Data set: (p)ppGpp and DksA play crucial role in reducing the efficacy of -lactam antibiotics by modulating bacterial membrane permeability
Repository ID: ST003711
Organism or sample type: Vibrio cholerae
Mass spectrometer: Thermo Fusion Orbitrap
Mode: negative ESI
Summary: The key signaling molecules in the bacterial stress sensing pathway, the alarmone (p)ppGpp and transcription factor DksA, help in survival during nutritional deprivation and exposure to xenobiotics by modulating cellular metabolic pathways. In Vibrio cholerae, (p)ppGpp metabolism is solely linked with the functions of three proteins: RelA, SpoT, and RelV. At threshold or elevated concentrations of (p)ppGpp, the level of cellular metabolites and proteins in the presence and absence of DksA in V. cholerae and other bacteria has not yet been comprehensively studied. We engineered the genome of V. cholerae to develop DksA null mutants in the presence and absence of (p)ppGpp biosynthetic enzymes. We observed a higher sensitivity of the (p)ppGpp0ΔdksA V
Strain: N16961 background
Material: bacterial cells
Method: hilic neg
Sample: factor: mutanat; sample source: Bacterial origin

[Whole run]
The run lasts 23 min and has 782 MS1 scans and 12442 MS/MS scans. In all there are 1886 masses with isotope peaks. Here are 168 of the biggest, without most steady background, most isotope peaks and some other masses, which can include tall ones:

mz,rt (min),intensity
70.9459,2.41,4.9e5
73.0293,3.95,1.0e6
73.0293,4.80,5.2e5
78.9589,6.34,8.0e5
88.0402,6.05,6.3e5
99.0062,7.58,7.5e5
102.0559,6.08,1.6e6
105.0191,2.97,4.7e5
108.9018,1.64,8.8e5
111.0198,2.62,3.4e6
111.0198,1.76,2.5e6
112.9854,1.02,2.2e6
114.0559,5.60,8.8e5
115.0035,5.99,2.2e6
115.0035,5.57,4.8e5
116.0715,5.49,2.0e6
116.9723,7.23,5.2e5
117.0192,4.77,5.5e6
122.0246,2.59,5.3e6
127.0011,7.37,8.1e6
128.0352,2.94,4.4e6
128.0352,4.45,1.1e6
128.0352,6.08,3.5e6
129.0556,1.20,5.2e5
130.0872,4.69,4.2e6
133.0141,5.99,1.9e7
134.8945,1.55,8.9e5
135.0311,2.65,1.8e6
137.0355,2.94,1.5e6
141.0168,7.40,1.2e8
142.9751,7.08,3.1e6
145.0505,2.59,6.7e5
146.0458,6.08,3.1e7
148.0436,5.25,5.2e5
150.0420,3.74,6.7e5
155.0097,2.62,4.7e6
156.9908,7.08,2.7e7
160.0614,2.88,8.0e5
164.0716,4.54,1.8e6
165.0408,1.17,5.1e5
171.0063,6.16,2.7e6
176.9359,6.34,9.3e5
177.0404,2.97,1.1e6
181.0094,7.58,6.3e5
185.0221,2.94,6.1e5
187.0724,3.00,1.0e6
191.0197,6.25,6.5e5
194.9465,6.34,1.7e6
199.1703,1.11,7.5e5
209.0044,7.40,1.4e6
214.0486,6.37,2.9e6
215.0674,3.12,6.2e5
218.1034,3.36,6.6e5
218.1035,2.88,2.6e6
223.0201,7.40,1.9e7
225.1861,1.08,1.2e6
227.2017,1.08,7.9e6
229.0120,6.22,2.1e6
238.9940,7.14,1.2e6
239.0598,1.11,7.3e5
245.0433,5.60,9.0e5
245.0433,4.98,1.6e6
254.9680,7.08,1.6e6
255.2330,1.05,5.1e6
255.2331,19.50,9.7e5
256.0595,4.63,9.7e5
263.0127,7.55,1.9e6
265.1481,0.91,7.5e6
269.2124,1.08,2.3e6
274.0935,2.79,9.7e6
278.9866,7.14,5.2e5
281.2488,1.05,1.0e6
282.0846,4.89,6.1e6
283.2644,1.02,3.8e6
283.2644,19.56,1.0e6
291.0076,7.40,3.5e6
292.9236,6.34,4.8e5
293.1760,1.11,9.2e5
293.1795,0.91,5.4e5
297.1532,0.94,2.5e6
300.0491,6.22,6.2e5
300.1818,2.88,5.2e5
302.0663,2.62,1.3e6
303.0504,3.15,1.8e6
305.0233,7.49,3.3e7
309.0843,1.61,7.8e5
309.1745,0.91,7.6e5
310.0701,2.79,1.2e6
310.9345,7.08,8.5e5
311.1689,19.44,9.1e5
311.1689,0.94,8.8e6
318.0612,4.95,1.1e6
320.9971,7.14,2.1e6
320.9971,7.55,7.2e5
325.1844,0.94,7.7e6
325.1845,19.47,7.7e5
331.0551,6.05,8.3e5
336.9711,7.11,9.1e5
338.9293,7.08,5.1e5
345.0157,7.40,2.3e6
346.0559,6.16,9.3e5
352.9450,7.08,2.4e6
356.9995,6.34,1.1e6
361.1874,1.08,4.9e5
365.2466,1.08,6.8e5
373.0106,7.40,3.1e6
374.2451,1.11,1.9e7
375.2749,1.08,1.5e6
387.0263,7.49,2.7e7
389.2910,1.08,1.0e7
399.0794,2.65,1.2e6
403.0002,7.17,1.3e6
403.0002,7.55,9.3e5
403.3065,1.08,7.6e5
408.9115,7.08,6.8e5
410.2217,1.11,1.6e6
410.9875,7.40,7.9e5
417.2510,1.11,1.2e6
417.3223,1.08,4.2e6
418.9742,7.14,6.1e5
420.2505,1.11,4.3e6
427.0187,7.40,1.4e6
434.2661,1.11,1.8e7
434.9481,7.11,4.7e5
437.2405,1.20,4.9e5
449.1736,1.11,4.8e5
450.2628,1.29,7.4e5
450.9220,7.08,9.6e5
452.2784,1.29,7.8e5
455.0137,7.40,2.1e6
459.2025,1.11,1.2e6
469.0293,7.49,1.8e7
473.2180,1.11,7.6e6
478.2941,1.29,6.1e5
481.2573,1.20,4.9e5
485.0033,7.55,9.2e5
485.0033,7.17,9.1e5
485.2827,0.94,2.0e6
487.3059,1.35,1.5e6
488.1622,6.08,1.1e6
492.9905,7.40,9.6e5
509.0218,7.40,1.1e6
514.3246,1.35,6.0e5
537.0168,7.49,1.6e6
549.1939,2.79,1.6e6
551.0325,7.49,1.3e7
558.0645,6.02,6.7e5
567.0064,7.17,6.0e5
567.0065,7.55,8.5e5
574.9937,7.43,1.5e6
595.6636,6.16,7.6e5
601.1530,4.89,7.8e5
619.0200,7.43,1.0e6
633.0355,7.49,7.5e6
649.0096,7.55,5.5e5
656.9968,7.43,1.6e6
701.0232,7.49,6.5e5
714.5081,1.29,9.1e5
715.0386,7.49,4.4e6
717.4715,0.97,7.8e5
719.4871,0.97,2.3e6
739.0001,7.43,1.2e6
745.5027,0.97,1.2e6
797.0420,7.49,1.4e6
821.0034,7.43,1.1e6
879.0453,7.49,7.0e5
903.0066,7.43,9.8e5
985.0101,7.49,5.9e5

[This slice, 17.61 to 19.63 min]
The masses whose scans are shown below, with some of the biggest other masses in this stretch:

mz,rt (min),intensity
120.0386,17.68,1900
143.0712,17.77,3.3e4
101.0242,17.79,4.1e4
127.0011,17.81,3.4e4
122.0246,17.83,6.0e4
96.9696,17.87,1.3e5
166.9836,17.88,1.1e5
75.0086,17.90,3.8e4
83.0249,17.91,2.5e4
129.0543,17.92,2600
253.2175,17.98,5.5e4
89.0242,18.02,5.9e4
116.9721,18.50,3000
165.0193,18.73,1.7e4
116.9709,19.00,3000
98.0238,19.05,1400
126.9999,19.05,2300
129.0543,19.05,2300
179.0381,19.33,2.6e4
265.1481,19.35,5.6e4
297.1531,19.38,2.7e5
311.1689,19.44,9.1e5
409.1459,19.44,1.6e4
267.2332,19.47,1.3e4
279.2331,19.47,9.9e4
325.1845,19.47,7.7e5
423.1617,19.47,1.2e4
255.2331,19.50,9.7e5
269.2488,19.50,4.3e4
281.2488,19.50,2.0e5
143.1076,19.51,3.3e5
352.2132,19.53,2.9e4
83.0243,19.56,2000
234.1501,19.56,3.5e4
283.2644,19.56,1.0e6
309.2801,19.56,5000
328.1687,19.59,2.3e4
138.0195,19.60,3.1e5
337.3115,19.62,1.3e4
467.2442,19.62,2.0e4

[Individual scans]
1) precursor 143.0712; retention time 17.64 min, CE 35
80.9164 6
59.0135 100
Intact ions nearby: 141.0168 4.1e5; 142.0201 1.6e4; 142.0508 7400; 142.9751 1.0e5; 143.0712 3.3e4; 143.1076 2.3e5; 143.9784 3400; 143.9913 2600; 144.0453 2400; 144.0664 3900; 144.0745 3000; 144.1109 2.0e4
Likely formula C7H12O3 ([M-H]-, ion C7H11O3-). Estimated probability 0.88. The spectrum may be mixed.
Peaks:
m/z 59.0135 C2H3O2- (C5H8O lost)

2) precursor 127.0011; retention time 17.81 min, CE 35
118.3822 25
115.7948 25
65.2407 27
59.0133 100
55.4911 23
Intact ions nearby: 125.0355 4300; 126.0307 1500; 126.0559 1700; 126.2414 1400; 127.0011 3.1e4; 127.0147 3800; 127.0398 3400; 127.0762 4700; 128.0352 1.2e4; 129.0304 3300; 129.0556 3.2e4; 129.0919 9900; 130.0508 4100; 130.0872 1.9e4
The ion is C3H4NaO4-. Another ion of the same compound would help confirm this. Much of the strong signal is not assigned to this ion.

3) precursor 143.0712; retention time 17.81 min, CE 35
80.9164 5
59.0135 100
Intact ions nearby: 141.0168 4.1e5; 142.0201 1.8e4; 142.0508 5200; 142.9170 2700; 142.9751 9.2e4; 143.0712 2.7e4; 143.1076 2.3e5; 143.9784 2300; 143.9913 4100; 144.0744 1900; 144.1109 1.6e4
Tentative composition C7H11O3-. Estimated probability 0.79. The spectrum may be mixed.
Peaks:
m/z 59.0135 C2H3O2- (C5H8O lost)

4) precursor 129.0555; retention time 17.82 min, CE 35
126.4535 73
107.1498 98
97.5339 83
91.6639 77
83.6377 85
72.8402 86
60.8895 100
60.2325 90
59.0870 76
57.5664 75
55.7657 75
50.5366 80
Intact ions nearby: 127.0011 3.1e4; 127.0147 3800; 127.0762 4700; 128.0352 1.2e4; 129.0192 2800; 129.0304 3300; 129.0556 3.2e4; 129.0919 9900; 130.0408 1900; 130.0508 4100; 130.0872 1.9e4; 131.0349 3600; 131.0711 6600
The ion is C6H9O3-. This scan alone may not settle the call. Much of the strong signal is not assigned to this ion.

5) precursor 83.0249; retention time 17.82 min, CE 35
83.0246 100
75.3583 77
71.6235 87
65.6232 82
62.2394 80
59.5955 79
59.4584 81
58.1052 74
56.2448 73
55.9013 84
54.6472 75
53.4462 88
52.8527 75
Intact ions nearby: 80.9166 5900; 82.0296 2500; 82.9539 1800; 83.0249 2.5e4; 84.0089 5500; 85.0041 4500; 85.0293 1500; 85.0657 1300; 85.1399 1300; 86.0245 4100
Tentative composition C3H3N2O-. This scan alone may not settle the call. Much of the strong signal is not assigned to this ion.

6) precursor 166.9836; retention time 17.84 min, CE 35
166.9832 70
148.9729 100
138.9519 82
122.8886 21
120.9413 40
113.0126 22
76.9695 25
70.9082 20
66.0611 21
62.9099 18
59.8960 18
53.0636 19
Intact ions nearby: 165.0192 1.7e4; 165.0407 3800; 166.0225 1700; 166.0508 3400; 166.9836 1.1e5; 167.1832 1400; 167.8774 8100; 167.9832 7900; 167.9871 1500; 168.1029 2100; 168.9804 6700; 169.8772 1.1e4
Likely inorganic or metal-containing ion. Estimated probability 0.80.

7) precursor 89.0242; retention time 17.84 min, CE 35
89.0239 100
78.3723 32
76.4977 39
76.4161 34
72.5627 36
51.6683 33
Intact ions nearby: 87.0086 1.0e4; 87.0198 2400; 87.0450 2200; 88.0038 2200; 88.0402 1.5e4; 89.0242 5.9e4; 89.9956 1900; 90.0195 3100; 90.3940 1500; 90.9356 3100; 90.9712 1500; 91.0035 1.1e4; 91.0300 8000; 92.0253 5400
The ion is C3H5O3-. May be an in-source fragment. Much of the strong signal is not assigned to this ion.

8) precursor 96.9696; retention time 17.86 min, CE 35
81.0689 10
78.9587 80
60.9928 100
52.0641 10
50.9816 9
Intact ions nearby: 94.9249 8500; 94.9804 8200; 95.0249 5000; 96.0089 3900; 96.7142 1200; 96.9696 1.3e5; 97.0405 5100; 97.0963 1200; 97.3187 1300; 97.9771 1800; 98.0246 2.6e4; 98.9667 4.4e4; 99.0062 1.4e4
Likely formula CH3ClO3 ([M-H]-, ion CH2ClO3-). This scan alone may not settle the call. Estimated probability 0.80.
Chance of each structure:
chloromethanetriol, OC(O)(O)Cl as [M-H]-: 0.28
Carbonic acid, O=C(O)O as [M+Cl]-: 0.05
none of these: 0.67
Peaks:
m/z 60.9928 CHO3- (HCl lost)
m/z 78.9587 CClO2- (H2O lost)

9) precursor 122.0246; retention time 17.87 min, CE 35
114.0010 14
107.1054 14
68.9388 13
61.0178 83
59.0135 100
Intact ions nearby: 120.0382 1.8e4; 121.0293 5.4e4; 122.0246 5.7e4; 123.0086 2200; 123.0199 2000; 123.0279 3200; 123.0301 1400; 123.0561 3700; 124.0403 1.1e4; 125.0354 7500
Tentative composition C6H4NO2-.

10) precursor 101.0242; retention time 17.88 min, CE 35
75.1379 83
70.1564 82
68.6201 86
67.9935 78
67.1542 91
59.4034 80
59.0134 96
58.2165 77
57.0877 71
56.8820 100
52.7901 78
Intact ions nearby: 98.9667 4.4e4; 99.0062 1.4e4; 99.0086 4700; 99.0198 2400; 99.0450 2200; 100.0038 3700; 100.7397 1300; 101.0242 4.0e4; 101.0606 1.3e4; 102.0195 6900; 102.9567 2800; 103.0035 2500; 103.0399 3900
The ion is C4H5O3-. This scan alone may not settle the call. Much of the strong signal is not assigned to this ion.

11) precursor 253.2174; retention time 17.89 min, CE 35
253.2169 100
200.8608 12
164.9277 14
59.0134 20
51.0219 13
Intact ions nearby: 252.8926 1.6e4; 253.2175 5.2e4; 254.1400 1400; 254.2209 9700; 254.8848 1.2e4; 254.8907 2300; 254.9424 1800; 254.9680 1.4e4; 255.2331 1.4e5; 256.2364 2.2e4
Tentative composition C16H29O2-.

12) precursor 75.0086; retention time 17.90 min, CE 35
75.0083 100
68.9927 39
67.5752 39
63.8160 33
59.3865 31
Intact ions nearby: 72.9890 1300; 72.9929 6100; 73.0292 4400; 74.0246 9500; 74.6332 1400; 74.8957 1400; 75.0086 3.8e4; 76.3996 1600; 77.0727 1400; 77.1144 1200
Tentative composition C2H3O3-. This scan alone may not settle the call. Much of the strong signal is not assigned to this ion.

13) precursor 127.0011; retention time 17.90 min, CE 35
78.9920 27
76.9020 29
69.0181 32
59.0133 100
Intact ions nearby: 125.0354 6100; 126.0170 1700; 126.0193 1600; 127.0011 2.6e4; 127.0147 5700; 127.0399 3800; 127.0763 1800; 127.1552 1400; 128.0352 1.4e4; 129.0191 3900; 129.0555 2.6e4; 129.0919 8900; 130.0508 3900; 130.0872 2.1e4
Likely formula C3H6O4 ([M+Na-2H]-, ion C3H4NaO4-). Another ion of the same compound would help confirm this. Estimated probability 0.86.
Peaks:
m/z 59.0133 C2H3O2- (CHNaO2 lost)

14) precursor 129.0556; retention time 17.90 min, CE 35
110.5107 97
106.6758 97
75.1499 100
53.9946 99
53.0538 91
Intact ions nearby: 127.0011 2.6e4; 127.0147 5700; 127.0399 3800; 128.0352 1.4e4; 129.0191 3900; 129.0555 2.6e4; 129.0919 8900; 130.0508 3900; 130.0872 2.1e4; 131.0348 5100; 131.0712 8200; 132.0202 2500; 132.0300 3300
The ion is C6H9O3-. This scan alone may not settle the call. Much of the strong signal is not assigned to this ion.

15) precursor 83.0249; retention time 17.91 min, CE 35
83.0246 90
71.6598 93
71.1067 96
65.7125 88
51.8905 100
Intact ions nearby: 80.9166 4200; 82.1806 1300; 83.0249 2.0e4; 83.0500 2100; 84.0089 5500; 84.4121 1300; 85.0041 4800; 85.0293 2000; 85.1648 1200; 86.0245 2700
Tentative composition C3H3N2O-. This scan alone may not settle the call. Much of the strong signal is not assigned to this ion.

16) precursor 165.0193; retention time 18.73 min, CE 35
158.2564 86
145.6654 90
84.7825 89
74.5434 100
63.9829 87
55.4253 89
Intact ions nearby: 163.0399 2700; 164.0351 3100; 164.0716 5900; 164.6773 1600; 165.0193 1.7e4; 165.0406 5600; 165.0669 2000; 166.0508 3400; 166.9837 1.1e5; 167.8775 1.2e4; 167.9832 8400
Tentative composition C8H5O4-. This scan alone may not settle the call. Much of the strong signal is not assigned to this ion.

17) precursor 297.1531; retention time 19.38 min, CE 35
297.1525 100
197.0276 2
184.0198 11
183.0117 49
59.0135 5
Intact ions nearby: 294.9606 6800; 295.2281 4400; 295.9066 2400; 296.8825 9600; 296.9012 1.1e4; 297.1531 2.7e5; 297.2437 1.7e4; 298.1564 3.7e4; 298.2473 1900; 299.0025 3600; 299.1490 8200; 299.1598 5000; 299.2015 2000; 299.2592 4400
Likely formula C16H26O3S ([M-H]-, ion C16H25O3S-). Estimated probability 0.97. Class: Benzene and substituted derivatives.
Chance of each structure for C16H26O3S [M-H]-:
4-decan-3-ylbenzenesulfonic acid, CCCCCCCC(CC)c1ccc(S(=O)(=O)O)cc1: 0.04
C10-LAS, CCCCCCC(CCC)c1ccc(S(=O)(=O)O)cc1: 0.04
4-decan-2-ylbenzenesulfonic acid, CCCCCCCCC(C)c1ccc(S(=O)(=O)O)cc1: 0.03
none of these: 0.89
Peaks:
m/z 59.0135 C2H3O2-
m/z 183.0117 C8H7O3S- (C8H18 lost)
m/z 184.0198 C8H8O3S-•
m/z 197.0276 C9H9O3S- (C7H16 lost)
m/z 297.1525 precursor

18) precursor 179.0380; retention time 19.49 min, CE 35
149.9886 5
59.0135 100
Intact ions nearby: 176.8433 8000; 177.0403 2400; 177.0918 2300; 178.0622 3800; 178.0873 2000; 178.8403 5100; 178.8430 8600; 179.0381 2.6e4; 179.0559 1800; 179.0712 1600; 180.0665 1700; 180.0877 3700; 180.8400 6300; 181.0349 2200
Likely formula C6H12O4S ([M-H]-, ion C6H11O4S-). This scan alone may not settle the call. Estimated probability 0.84.
Peaks:
m/z 59.0135 C2H3O2- (C4H8O2S lost)

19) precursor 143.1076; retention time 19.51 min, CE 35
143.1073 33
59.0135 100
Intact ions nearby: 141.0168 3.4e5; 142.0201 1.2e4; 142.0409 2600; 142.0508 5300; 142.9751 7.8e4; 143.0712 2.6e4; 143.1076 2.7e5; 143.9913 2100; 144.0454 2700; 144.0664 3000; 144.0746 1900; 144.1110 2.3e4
Likely formula C8H16O2 ([M-H]-, ion C8H15O2-). Estimated probability 0.75.
Chance of each structure for C8H16O2 [M-H]-:
Hexyl acetate, CCCCCCOC(C)=O: 0.25
none of these: 0.75
Peaks:
m/z 59.0135 C2H3O2- (C6H12 lost)
m/z 143.1073 precursor

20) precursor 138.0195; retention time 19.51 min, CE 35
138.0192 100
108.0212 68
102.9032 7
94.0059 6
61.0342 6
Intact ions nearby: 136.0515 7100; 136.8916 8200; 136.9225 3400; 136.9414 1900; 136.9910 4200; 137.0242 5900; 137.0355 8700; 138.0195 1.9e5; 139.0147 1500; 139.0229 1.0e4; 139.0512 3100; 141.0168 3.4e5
Likely formula C6H5NO3 ([M-H]-, ion C6H4NO3-).

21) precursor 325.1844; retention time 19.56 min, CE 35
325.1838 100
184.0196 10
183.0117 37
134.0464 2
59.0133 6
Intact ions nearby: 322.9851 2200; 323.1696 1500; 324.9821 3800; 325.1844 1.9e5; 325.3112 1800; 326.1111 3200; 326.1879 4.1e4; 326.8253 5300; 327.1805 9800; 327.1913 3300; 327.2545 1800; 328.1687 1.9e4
Likely formula C18H30O3S ([M-H]-, ion C18H29O3S-). Estimated probability 0.96. Class: Benzene and substituted derivatives.
Chance of each structure for C18H30O3S [M-H]-:
4-dodecan-3-ylbenzenesulfonic acid, CCCCCCCCCC(CC)c1ccc(S(=O)(=O)O)cc1: 0.07
Dodecylbenzenesulfonic acid, CCCCCCCCCCCCc1ccc(S(=O)(=O)O)cc1: 0.07
4-dodecan-2-ylbenzenesulfonic acid, CCCCCCCCCCC(C)c1ccc(S(=O)(=O)O)cc1: 0.06
none of these: 0.80
Peaks:
m/z 59.0133 C2H3O2-
m/z 183.0117 C8H7O3S- (C10H22 lost)
m/z 184.0196 C8H8O3S-•
m/z 325.1838 precursor

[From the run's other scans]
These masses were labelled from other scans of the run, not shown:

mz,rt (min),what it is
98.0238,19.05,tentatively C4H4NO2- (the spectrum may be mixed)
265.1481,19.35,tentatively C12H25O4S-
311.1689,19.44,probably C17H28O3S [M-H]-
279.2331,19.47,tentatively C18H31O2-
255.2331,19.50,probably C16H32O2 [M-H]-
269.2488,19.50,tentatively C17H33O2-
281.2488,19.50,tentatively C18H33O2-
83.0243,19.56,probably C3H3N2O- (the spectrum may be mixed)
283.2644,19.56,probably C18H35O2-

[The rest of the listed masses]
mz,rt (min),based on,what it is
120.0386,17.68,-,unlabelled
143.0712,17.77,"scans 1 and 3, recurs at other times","probably C7H12O3 [M-H]- (the spectrum may be mixed) (perhaps background, or a peak's tail)"
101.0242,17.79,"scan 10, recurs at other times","probably C4H5O3- (the spectrum may be mixed) (perhaps background, or a peak's tail)"
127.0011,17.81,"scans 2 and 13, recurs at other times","probably C3H6O4 [M+Na-2H]- (perhaps background, or a peak's tail)"
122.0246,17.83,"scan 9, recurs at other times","tentatively C6H4NO2- (perhaps background, or a peak's tail)"
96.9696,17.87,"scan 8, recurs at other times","probably CH3ClO3 [M-H]- (perhaps background, or a peak's tail)"
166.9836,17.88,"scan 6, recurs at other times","probably an inorganic or metal-containing ion (perhaps background, or a peak's tail)"
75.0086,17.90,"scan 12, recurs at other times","tentatively C2H3O3- (the spectrum may be mixed) (perhaps background, or a peak's tail)"
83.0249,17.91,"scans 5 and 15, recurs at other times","tentatively C3H3N2O- (the spectrum may be mixed) (perhaps background, or a peak's tail)"
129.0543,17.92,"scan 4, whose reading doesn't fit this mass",unlabelled
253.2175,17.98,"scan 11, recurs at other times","tentatively C16H29O2- (perhaps background, or a peak's tail)"
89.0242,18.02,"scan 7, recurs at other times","probably C3H5O3- (the spectrum may be mixed) (perhaps background, or a peak's tail)"
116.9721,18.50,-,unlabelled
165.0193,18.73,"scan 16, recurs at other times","tentatively C8H5O4- (the spectrum may be mixed) (perhaps background, or a peak's tail)"
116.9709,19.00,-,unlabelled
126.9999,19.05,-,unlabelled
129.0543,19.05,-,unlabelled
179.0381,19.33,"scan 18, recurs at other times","probably C6H12O4S [M-H]- (perhaps background, or a peak's tail)"
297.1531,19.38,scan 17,probably C16H26O3S [M-H]-
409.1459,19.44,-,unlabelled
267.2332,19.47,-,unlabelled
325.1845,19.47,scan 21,probably C18H30O3S [M-H]-
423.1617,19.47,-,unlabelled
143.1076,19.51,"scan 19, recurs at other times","probably C8H16O2 [M-H]- (perhaps background, or a peak's tail)"
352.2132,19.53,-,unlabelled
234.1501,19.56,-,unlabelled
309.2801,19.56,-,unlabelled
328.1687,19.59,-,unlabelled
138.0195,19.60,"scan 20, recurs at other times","probably C6H5NO3 [M-H]- (perhaps background, or a peak's tail)"
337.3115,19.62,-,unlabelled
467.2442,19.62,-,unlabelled